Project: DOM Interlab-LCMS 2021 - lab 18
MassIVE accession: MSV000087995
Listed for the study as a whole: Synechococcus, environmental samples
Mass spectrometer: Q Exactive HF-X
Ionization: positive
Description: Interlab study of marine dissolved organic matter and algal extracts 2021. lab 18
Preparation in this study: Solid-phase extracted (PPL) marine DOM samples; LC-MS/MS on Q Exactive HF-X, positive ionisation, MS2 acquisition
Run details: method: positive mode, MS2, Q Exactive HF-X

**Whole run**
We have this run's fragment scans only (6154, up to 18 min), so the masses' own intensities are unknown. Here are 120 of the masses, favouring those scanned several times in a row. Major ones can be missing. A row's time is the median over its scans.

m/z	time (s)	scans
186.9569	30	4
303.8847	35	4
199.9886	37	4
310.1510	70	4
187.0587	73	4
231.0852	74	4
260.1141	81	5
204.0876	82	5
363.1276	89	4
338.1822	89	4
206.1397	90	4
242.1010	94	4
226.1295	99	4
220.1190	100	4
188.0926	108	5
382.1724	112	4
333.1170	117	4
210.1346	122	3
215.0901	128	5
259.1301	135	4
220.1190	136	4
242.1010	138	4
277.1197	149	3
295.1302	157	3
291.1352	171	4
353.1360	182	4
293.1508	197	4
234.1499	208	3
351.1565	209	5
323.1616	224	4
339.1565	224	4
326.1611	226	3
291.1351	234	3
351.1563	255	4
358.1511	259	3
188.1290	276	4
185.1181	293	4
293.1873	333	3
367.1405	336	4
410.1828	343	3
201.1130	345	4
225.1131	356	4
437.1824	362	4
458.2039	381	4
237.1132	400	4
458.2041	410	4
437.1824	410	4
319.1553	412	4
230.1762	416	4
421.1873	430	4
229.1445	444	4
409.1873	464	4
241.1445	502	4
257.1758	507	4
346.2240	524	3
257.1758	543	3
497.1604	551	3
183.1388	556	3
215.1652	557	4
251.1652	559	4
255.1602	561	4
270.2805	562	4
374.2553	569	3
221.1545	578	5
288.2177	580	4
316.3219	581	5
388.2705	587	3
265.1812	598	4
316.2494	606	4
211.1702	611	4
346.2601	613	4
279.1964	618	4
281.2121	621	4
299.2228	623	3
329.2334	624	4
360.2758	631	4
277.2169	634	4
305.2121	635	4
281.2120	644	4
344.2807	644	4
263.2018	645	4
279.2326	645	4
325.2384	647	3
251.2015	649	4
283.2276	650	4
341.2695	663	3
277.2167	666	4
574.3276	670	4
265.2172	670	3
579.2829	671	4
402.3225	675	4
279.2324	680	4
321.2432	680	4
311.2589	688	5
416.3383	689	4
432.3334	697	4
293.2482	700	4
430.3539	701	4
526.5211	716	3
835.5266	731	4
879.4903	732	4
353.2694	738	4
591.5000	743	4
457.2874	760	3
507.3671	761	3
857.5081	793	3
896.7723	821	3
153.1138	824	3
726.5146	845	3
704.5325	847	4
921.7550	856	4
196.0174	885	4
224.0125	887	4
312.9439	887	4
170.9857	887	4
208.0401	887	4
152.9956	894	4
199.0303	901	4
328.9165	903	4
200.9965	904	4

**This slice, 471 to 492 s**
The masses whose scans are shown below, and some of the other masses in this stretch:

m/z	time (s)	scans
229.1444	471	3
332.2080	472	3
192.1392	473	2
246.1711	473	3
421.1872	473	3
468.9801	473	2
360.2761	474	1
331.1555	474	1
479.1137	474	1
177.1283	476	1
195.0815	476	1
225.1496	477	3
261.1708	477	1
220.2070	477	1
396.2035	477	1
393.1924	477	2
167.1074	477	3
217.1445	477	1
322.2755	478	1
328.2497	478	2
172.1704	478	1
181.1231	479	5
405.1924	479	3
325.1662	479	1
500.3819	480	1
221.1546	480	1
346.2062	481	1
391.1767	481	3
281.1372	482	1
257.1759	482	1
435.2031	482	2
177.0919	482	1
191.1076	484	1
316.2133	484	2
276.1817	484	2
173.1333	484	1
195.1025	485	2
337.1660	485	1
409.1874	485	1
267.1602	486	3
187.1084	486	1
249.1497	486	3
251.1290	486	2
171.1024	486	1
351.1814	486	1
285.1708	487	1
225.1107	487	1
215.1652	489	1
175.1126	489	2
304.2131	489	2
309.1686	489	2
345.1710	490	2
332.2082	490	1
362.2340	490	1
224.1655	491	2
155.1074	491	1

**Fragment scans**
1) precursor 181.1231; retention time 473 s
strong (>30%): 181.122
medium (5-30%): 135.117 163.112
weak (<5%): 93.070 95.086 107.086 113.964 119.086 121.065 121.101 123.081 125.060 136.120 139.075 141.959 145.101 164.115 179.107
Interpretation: Level 3: C11H16O2 | [M+H]+ | Dihydroactinidiolide or isomer | CC1(C)CCCC2(C)OC(=O)C=C12. Compound class: Benzofurans.
Assigned peaks:
93.070: C7H9+ (C4H8O2 lost)
95.086: C7H11+ (C4H6O2 lost)
107.086: C8H11+ (C3H6O2 lost)
119.086: C9H11+ (C2H6O2 lost)
123.081: C8H11O+ (C3H6O lost)
125.060: C7H9O2+ (C4H8 lost)
135.117: C10H15+ (CH2O2 lost)
139.075: C8H11O2+ (C3H6 lost)
145.101: C11H13+ (2 H2O lost)
163.112: C11H15O+ (H2O lost)
181.122: precursor

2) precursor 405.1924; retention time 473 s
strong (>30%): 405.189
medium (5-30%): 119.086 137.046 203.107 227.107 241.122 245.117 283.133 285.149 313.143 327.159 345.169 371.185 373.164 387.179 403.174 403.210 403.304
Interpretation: The ion is C22H29O7+. Confidence 0.98.
Assigned peaks:
119.086: C9H11+
203.107: C13H15O2+
227.107: C15H15O2+
241.122: C16H17O2+
245.117: C15H17O3+
283.133: C18H19O3+
285.149: C18H21O3+
313.143: C19H21O4+ (C3H8O3 lost)
327.159: C20H23O4+ (C2H6O3 lost)
345.169: C20H25O5+ (C2H4O2 lost)
373.164: C21H25O6+ (CH4O lost)
387.179: C22H27O6+ (H2O lost)
405.189: precursor

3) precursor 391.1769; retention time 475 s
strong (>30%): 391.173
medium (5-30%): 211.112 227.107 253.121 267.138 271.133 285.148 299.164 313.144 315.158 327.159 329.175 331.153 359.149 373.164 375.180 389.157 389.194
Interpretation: Likely formula C21H26O7 ([M+H]+, ion C21H27O7+). Confidence 1.00.
Possible structures for C21H26O7 [M+H]+ (probability):
Salvinorin B, COC(=O)C1CC(O)C(=O)C2C1(C)CCC1C(=O)OC(c3ccoc3)CC12C (39%)
COC1C(=O)C=C(C)C2CC3OC(=O)CC4C(C)C(=O)C5(O)OCC34C5C21C (8%)
other (53%)
Assigned peaks:
211.112: C15H15O+
227.107: C15H15O2+
267.138: C18H19O2+
271.133: C17H19O3+
285.148: C18H21O3+
299.164: C19H23O3+ (C2H4O4 lost)
313.144: C19H21O4+ (C2H6O3 lost)
327.159: C20H23O4+ (CH2O2 + H2O lost)
329.175: C20H25O4+ (CH2O3 lost)
331.153: C19H23O5+ (C2H4O2 lost)
359.149: C20H23O6+ (CH4O lost)
373.164: C21H25O6+ (H2O lost)
391.173: precursor

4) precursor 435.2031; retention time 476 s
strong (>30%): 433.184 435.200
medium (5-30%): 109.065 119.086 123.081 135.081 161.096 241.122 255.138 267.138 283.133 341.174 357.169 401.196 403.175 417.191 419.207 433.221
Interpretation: Likely formula C23H30O8 ([M+H]+, ion C23H31O8+). Confidence 0.83.
Assigned peaks:
109.065: C7H9O+
119.086: C9H11+
123.081: C8H11O+
135.081: C9H11O+
161.096: C11H13O+
241.122: C16H17O2+
255.138: C17H19O2+
267.138: C18H19O2+
283.133: C18H19O3+
341.174: C21H25O4+ (C2H6O4 lost)
357.169: C21H25O5+ (C2H6O3 lost)
403.175: C22H27O7+ (CH4O lost)
417.191: C23H29O7+ (H2O lost)
435.200: precursor

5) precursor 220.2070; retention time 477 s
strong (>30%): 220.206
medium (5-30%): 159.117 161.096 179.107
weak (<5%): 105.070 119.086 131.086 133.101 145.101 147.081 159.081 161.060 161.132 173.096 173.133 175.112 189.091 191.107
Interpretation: Tentative composition C15H26N+.

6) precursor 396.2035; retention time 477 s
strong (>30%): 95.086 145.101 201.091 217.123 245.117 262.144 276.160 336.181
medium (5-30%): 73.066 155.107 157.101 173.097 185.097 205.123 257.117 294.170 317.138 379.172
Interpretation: Tentative composition C20H30NO7+. Another ion of the same compound would help confirm this. Confidence 0.81.
Assigned peaks:
73.066: C4H9O+
95.086: C7H11+
145.101: C11H13+
155.107: C9H15O2+
157.101: C12H13+
173.097: C12H13O+
185.097: C13H13O+
201.091: C13H13O2+
205.123: C13H17O2+
217.123: C14H17O2+
245.117: C15H17O3+
262.144: C15H20NO3+
276.160: C16H22NO3+
294.170: C16H24NO4+
317.138: C18H21O5+
336.181: C18H26NO5+ (C2H4O2 lost)

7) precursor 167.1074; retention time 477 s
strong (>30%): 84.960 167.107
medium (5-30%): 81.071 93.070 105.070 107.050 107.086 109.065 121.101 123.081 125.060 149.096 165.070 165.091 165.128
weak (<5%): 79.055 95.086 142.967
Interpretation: Likely formula C10H14O2 ([M+H]+, ion C10H15O2+). Confidence 1.00.
Possible structures for C10H14O2 [M+H]+ (probability):
Camphorquinone, CC12CCC(C(=O)C1=O)C2(C)C (16%)
Perillic acid, C=C(C)C1CC=C(C(=O)O)CC1 (11%)
Nepetalactone, CC1=COC(=O)C2C(C)CCC12 (4%)
Menthofurolactone, CC1CCC2=C(C1)OC(=O)C2C (4%)
C=C(C)C1CC(=O)C2(C)OC2C1 (4%)
other (61%)
Assigned peaks:
79.055: C6H7+ (C4H8O2 lost)
81.071: C6H9+ (C4H6O2 lost)
93.070: C7H9+ (C3H6O2 lost)
95.086: C7H11+ (C3H4O2 lost)
105.070: C8H9+ (C2H6O2 lost)
107.050: C7H7O+ (C3H8O lost)
107.086: C8H11+ (C2H4O2 lost)
109.065: C7H9O+ (C3H6O lost)
123.081: C8H11O+ (C2H4O lost)
125.060: C7H9O2+ (C3H6 lost)
149.096: C10H13O+ (H2O lost)
167.107: precursor

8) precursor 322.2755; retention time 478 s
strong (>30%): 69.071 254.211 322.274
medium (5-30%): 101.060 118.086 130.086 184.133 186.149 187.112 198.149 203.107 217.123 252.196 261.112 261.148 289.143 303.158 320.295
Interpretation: Tentative composition C20H36NO2+. Confidence 0.90.
Assigned peaks:
69.071: C5H9+
101.060: C5H9O2+
118.086: C5H12NO2+
130.086: C6H12NO2+
184.133: C10H18NO2+
186.149: C10H20NO2+
198.149: C11H20NO2+
252.196: C15H26NO2+ (C5H10 lost)
254.211: C15H28NO2+ (C5H8 lost)
322.274: precursor

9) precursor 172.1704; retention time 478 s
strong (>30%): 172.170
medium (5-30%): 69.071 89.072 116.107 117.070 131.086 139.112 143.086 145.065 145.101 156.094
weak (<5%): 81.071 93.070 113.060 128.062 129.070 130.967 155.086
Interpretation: Likely formula C10H21NO ([M+H]+, ion C10H22NO+).

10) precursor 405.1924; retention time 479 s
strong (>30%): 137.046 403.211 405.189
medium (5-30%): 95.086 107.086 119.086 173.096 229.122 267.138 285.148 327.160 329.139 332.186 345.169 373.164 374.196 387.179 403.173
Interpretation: The ion is C22H29O7+. Confidence 0.96.
Assigned peaks:
95.086: C7H11+
107.086: C8H11+
119.086: C9H11+
173.096: C12H13O+
229.122: C15H17O2+
267.138: C18H19O2+
285.148: C18H21O3+
327.160: C20H23O4+ (C2H6O3 lost)
329.139: C19H21O5+ (C3H8O2 lost)
345.169: C20H25O5+ (C2H4O2 lost)
373.164: C21H25O6+ (CH4O lost)
387.179: C22H27O6+ (H2O lost)
405.189: precursor

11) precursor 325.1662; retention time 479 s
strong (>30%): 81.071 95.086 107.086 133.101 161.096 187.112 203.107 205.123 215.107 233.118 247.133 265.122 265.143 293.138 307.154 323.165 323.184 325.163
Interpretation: Likely formula C17H24O6 ([M+H]+, ion C17H25O6+). Confidence 0.83.
Assigned peaks:
81.071: C6H9+
95.086: C7H11+
107.086: C8H11+
133.101: C10H13+
161.096: C11H13O+
187.112: C13H15O+
203.107: C13H15O2+
205.123: C13H17O2+
215.107: C14H15O2+
233.118: C14H17O3+ (C3H8O3 lost)
247.133: C15H19O3+ (C2H6O3 lost)
265.143: C15H21O4+ (C2H4O2 lost)
293.138: C16H21O5+ (CH4O lost)
307.154: C17H23O5+ (H2O lost)
325.163: precursor

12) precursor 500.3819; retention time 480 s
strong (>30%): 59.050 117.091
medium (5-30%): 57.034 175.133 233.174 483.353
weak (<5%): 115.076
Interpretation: Tentatively PPG (8), CC(O)COC(C)COC(C)COC(C)COC(C)COC(C)COC(C)COC(C)CO (C24H50O9, [M+NH4]+). Confidence 0.69. Class: Organooxygen compounds.
Possible structures for C24H50O9 [M+NH4]+ (probability):
PPG (8), CC(O)COC(C)COC(C)COC(C)COC(C)COC(C)COC(C)COC(C)CO (69%)
CC(O)COC(C)COC(C)COC(C)COCC(C)OCC(C)OCC(C)OCC(C)O (6%)
other (25%)
Assigned peaks:
57.034: C3H5O+
59.050: C3H7O+
115.076: C6H11O2+
117.091: C6H13O2+
175.133: C9H19O3+
233.174: C12H25O4+
483.353: C24H51O9+ (NH3 lost)

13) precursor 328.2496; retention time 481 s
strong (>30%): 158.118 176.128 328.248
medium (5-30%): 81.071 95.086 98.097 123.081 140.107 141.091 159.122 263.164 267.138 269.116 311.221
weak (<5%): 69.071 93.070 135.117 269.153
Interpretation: [M+H]+ of C18H33NO4; a weak lead is CC(C)CC1NC(=O)CCCCCCCC(C)OC(=O)CC1O or something close to it. Confidence 0.53.
Assigned peaks:
69.071: C5H9+
81.071: C6H9+
93.070: C7H9+
95.086: C7H11+
98.097: C6H12N+
123.081: C8H11O+
135.117: C10H15+
140.107: C8H14NO+
141.091: C8H13O2+
158.118: C8H16NO2+
176.128: C8H18NO3+
311.221: C18H31O4+ (NH3 lost)
328.248: precursor

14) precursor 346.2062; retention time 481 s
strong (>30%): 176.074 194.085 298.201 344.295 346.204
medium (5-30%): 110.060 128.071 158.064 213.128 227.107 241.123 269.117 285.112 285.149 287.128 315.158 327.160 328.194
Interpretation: Neutral losses: H2O to 328.194, CH4S to 298.201. Ranked ion formulas (unconfirmed): C17H32NO4S+ 0.72. If right, neutral C17H31NO4S, [M+H]+. If C17H32NO4S+: fragments: 328.194 C17H30NO3S+, 298.201 C16H28NO4+, 213.128 C15H17O+, 194.085 C7H16NO3S+, 176.074 C7H14NO2S+, 158.064 C7H12NOS+, 128.071 C6H10NO2+, 110.060 C6H8NO+. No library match.

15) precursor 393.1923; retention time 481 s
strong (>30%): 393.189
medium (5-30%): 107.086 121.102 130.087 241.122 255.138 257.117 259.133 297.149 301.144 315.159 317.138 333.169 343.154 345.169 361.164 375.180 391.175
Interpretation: Likely formula C21H28O7 ([M+H]+, ion C21H29O7+). Confidence 0.85.
Assigned peaks:
107.086: C8H11+
241.122: C16H17O2+
255.138: C17H19O2+
257.117: C16H17O3+
259.133: C16H19O3+
297.149: C19H21O3+
301.144: C18H21O4+ (C3H8O3 lost)
315.159: C19H23O4+ (C2H6O3 lost)
317.138: C18H21O5+ (C3H8O2 lost)
333.169: C19H25O5+ (C2H4O2 lost)
343.154: C20H23O5+
345.169: C20H25O5+ (CH4O2 lost)
361.164: C20H25O6+ (CH4O lost)
375.180: C21H27O6+ (H2O lost)
393.189: precursor

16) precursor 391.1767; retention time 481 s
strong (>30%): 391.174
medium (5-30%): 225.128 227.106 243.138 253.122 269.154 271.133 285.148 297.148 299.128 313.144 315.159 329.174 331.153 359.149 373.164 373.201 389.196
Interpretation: Likely formula C21H26O7 ([M+H]+, ion C21H27O7+). Confidence 0.85.
Possible structures for C21H26O7 [M+H]+ (probability):
Salvinorin B, COC(=O)C1CC(O)C(=O)C2C1(C)CCC1C(=O)OC(c3ccoc3)CC12C (39%)
C=C1CC23CC1(O)CCC2C12C=COC(O1)C(C)(C(=O)OC)C2C3C(=O)OC (7%)
other (54%)
Assigned peaks:
225.128: C16H17O+
227.106: C15H15O2+
243.138: C16H19O2+
253.122: C17H17O2+
269.154: C18H21O2+
271.133: C17H19O3+
285.148: C18H21O3+
297.148: C19H21O3+ (C2H6O4 lost)
299.128: C18H19O4+ (C3H8O3 lost)
313.144: C19H21O4+ (C2H6O3 lost)
315.159: C19H23O4+ (C2H4O3 lost)
329.174: C20H25O4+ (CH2O3 lost)
359.149: C20H23O6+ (CH4O lost)
373.164: C21H25O6+ (H2O lost)
391.174: precursor

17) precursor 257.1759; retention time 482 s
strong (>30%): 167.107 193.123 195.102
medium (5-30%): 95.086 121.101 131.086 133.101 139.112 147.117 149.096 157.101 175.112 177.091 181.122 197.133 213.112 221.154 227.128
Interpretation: Tentative composition C14H25O4+. Confidence 0.68.
Possible structures for C14H24O4 [M+H]+ (probability):
CCOC(C)OC1OC=C(CO)C2CCC(C)C12 (13%)
other (87%)
Assigned peaks:
95.086: C7H11+
131.086: C10H11+
133.101: C10H13+
139.112: C9H15O+
147.117: C11H15+
157.101: C12H13+
167.107: C10H15O2+ (C4H10O2 lost)
175.112: C12H15O+
177.091: C11H13O2+
181.122: C11H17O2+ (C3H8O2 lost)
193.123: C12H17O2+
195.102: C11H15O3+
213.112: C11H17O4+ (C3H8 lost)
221.154: C14H21O2+ (2 H2O lost)
227.128: C12H19O4+ (C2H6 lost)

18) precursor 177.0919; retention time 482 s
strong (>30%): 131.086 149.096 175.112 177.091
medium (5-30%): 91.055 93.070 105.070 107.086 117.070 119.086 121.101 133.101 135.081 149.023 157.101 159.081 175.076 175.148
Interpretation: The ion is C11H13O2+. Confidence 0.99.
Assigned peaks:
91.055: C7H7+ (C4H6O2 lost)
93.070: C7H9+ (C4H4O2 lost)
105.070: C8H9+ (C3H4O2 lost)
107.086: C8H11+ (C3H2O2 lost)
117.070: C9H9+ (C2H4O2 lost)
119.086: C9H11+ (C2H2O2 lost)
131.086: C10H11+ (CH2O2 lost)
133.101: C10H13+ (CO2 lost)
135.081: C9H11O+ (C2H2O lost)
149.096: C10H13O+ (CO lost)
159.081: C11H11O+ (H2O lost)
177.091: precursor

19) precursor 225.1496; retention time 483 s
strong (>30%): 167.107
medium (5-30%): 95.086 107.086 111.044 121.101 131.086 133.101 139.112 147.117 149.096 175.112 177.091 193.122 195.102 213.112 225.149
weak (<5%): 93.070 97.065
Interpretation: Likely formula C13H20O3 ([M+H]+, ion C13H21O3+). Confidence 0.71.
Possible structures for C13H20O3 [M+H]+ (probability):
Methyl jasmonate, CCC=CCC1C(=O)CCC1CC(=O)OC (45%)
other (55%)
Assigned peaks:
93.070: C7H9+
95.086: C7H11+
97.065: C6H9O+
107.086: C8H11+
111.044: C6H7O2+
131.086: C10H11+
133.101: C10H13+ (C3H8O3 lost)
139.112: C9H15O+ (C4H6O2 lost)
147.117: C11H15+ (C2H6O3 lost)
149.096: C10H13O+ (C3H8O2 lost)
167.107: C10H15O2+ (C3H6O lost)
175.112: C12H15O+
177.091: C11H13O2+
193.122: C12H17O2+ (CH4O lost)
195.102: C11H15O3+ (C2H6 lost)
225.149: precursor

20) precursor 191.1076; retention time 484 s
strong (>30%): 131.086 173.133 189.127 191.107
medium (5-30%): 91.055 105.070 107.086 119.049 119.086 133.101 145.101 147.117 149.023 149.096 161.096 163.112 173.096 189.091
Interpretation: The ion is C12H15O2+. Confidence 1.00.
Assigned peaks:
91.055: C7H7+
105.070: C8H9+ (C4H6O2 lost)
107.086: C8H11+ (C4H4O2 lost)
119.049: C8H7O+ (C4H8O lost)
119.086: C9H11+ (C3H4O2 lost)
131.086: C10H11+ (C2H4O2 lost)
133.101: C10H13+ (C2H2O2 lost)
145.101: C11H13+ (CH2O2 lost)
147.117: C11H15+ (CO2 lost)
149.096: C10H13O+ (C2H2O lost)
161.096: C11H13O+ (CH2O lost)
163.112: C11H15O+ (CO lost)
173.096: C12H13O+ (H2O lost)
191.107: precursor

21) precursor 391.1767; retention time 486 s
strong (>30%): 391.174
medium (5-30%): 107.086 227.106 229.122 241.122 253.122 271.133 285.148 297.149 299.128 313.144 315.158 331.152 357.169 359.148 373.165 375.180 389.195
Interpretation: Likely formula C21H26O7 ([M+H]+, ion C21H27O7+). Confidence 0.83.
Assigned peaks:
107.086: C8H11+
227.106: C15H15O2+
229.122: C15H17O2+
241.122: C16H17O2+
253.122: C17H17O2+
271.133: C17H19O3+
285.148: C18H21O3+
297.149: C19H21O3+ (C2H6O4 lost)
299.128: C18H19O4+ (C3H8O3 lost)
313.144: C19H21O4+ (C2H6O3 lost)
315.158: C19H23O4+ (C2H4O3 lost)
359.148: C20H23O6+ (CH4O lost)
373.165: C21H25O6+ (H2O lost)
391.174: precursor

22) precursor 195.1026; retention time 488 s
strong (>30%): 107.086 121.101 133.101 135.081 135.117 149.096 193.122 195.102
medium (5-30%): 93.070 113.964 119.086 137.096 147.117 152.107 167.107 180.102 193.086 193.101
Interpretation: Likely formula C11H14O3 ([M+H]+, ion C11H15O3+). Confidence 1.00.
Assigned peaks:
93.070: C7H9+
107.086: C8H11+ (C3H4O3 lost)
119.086: C9H11+ (C2H4O3 lost)
133.101: C10H13+ (CH2O3 lost)
135.081: C9H11O+ (C2H4O2 lost)
137.096: C9H13O+ (C2H2O2 lost)
149.096: C10H13O+ (CH2O2 lost)
167.107: C10H15O2+ (CO lost)
195.102: precursor

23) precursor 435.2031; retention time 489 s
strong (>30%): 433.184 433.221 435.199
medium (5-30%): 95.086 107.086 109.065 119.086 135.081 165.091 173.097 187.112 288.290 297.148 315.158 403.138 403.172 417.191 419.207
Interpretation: Tentative composition C23H31O8+. Confidence 0.80.
Assigned peaks:
95.086: C7H11+
107.086: C8H11+
109.065: C7H9O+
119.086: C9H11+
135.081: C9H11O+
165.091: C10H13O2+
173.097: C12H13O+
187.112: C13H15O+
297.148: C19H21O3+
315.158: C19H23O4+
417.191: C23H29O7+ (H2O lost)
435.199: precursor

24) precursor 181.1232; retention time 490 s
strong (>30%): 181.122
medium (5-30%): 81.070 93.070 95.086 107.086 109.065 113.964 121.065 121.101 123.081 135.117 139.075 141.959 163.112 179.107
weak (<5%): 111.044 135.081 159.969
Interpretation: Likely formula C11H16O2 ([M+H]+, ion C11H17O2+). Confidence 0.77.
Assigned peaks:
81.070: C6H9+
93.070: C7H9+ (C4H8O2 lost)
95.086: C7H11+ (C4H6O2 lost)
107.086: C8H11+ (C3H6O2 lost)
109.065: C7H9O+ (C4H8O lost)
111.044: C6H7O2+ (C5H10 lost)
121.065: C8H9O+ (C3H8O lost)
123.081: C8H11O+ (C3H6O lost)
135.081: C9H11O+ (C2H6O lost)
135.117: C10H15+ (CH2O2 lost)
139.075: C8H11O2+ (C3H6 lost)
163.112: C11H15O+ (H2O lost)
181.122: precursor

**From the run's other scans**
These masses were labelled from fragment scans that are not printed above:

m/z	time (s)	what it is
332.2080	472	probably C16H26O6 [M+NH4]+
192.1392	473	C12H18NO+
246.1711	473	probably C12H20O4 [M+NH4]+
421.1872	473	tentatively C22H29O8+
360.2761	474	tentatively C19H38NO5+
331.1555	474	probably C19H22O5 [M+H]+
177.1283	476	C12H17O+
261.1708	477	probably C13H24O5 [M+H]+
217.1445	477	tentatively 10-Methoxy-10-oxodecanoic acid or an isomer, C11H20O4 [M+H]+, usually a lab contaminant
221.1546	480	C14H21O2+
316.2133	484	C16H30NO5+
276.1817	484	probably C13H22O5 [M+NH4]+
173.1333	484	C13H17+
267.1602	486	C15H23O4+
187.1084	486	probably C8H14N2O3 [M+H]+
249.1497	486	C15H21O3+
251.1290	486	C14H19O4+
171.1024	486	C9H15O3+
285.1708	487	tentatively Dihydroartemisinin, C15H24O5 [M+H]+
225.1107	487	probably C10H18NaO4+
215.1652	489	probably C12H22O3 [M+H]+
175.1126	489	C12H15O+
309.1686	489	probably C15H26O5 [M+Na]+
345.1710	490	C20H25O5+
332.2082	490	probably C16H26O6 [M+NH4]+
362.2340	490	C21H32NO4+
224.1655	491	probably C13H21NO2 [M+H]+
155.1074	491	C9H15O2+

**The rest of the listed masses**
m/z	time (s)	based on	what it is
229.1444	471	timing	probably [M+H]+ of the molecule that gives 246.1711 (C12H20O4)
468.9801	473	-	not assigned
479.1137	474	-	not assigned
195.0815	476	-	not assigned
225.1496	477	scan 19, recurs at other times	probably C13H20O3 [M+H]+ (perhaps background, or a peak's tail)
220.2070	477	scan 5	tentatively C15H26N+
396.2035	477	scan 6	tentatively C20H30NO7+
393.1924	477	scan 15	probably C21H28O7 [M+H]+
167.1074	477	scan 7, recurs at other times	probably C10H14O2 [M+H]+ (perhaps background, or a peak's tail)
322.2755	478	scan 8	tentatively C20H36NO2+
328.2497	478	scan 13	tentatively CC(C)CC1NC(=O)CCCCCCCC(C)OC(=O)CC1O or an isomer, C18H33NO4 [M+H]+
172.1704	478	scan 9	probably C10H21NO [M+H]+
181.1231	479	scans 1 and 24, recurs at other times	tentatively Dihydroactinidiolide or an isomer, C11H16O2 [M+H]+ (perhaps background, or a peak's tail)
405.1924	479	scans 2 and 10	C22H29O7+
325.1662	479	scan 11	probably C17H24O6 [M+H]+
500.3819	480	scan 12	tentatively PPG (8), C24H50O9 [M+NH4]+, usually a lab contaminant
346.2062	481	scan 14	not assigned
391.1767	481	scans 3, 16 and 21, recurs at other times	probably C21H26O7 [M+H]+ (perhaps background, or a peak's tail)
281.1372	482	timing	probably [M+Na]+ of the molecule that gives 276.1817 (C13H22O5)
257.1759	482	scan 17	tentatively C14H25O4+
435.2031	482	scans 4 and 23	probably C23H30O8 [M+H]+
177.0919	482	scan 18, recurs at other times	C11H13O2+ (perhaps background, or a peak's tail)
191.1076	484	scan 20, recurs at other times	C12H15O2+ (perhaps background, or a peak's tail)
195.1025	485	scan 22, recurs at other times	probably C11H14O3 [M+H]+ (perhaps background, or a peak's tail)
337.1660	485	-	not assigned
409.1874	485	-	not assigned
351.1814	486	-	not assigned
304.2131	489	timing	probably [M+NH4]+ of the molecule that gives 309.1686 (C15H26O5)

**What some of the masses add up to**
- At 473 s, 2 masses probably come from one molecule, C12H20O4: 246.1711 [M+NH4]+ and 229.1444 [M+H]+.
- At 484 s, 2 masses probably come from one molecule, C13H22O5: 276.1817 [M+NH4]+ and 281.1372 [M+Na]+.
- At 489 s, 2 masses probably come from one molecule, C15H26O5: 309.1686 [M+Na]+ and 304.2131 [M+NH4]+.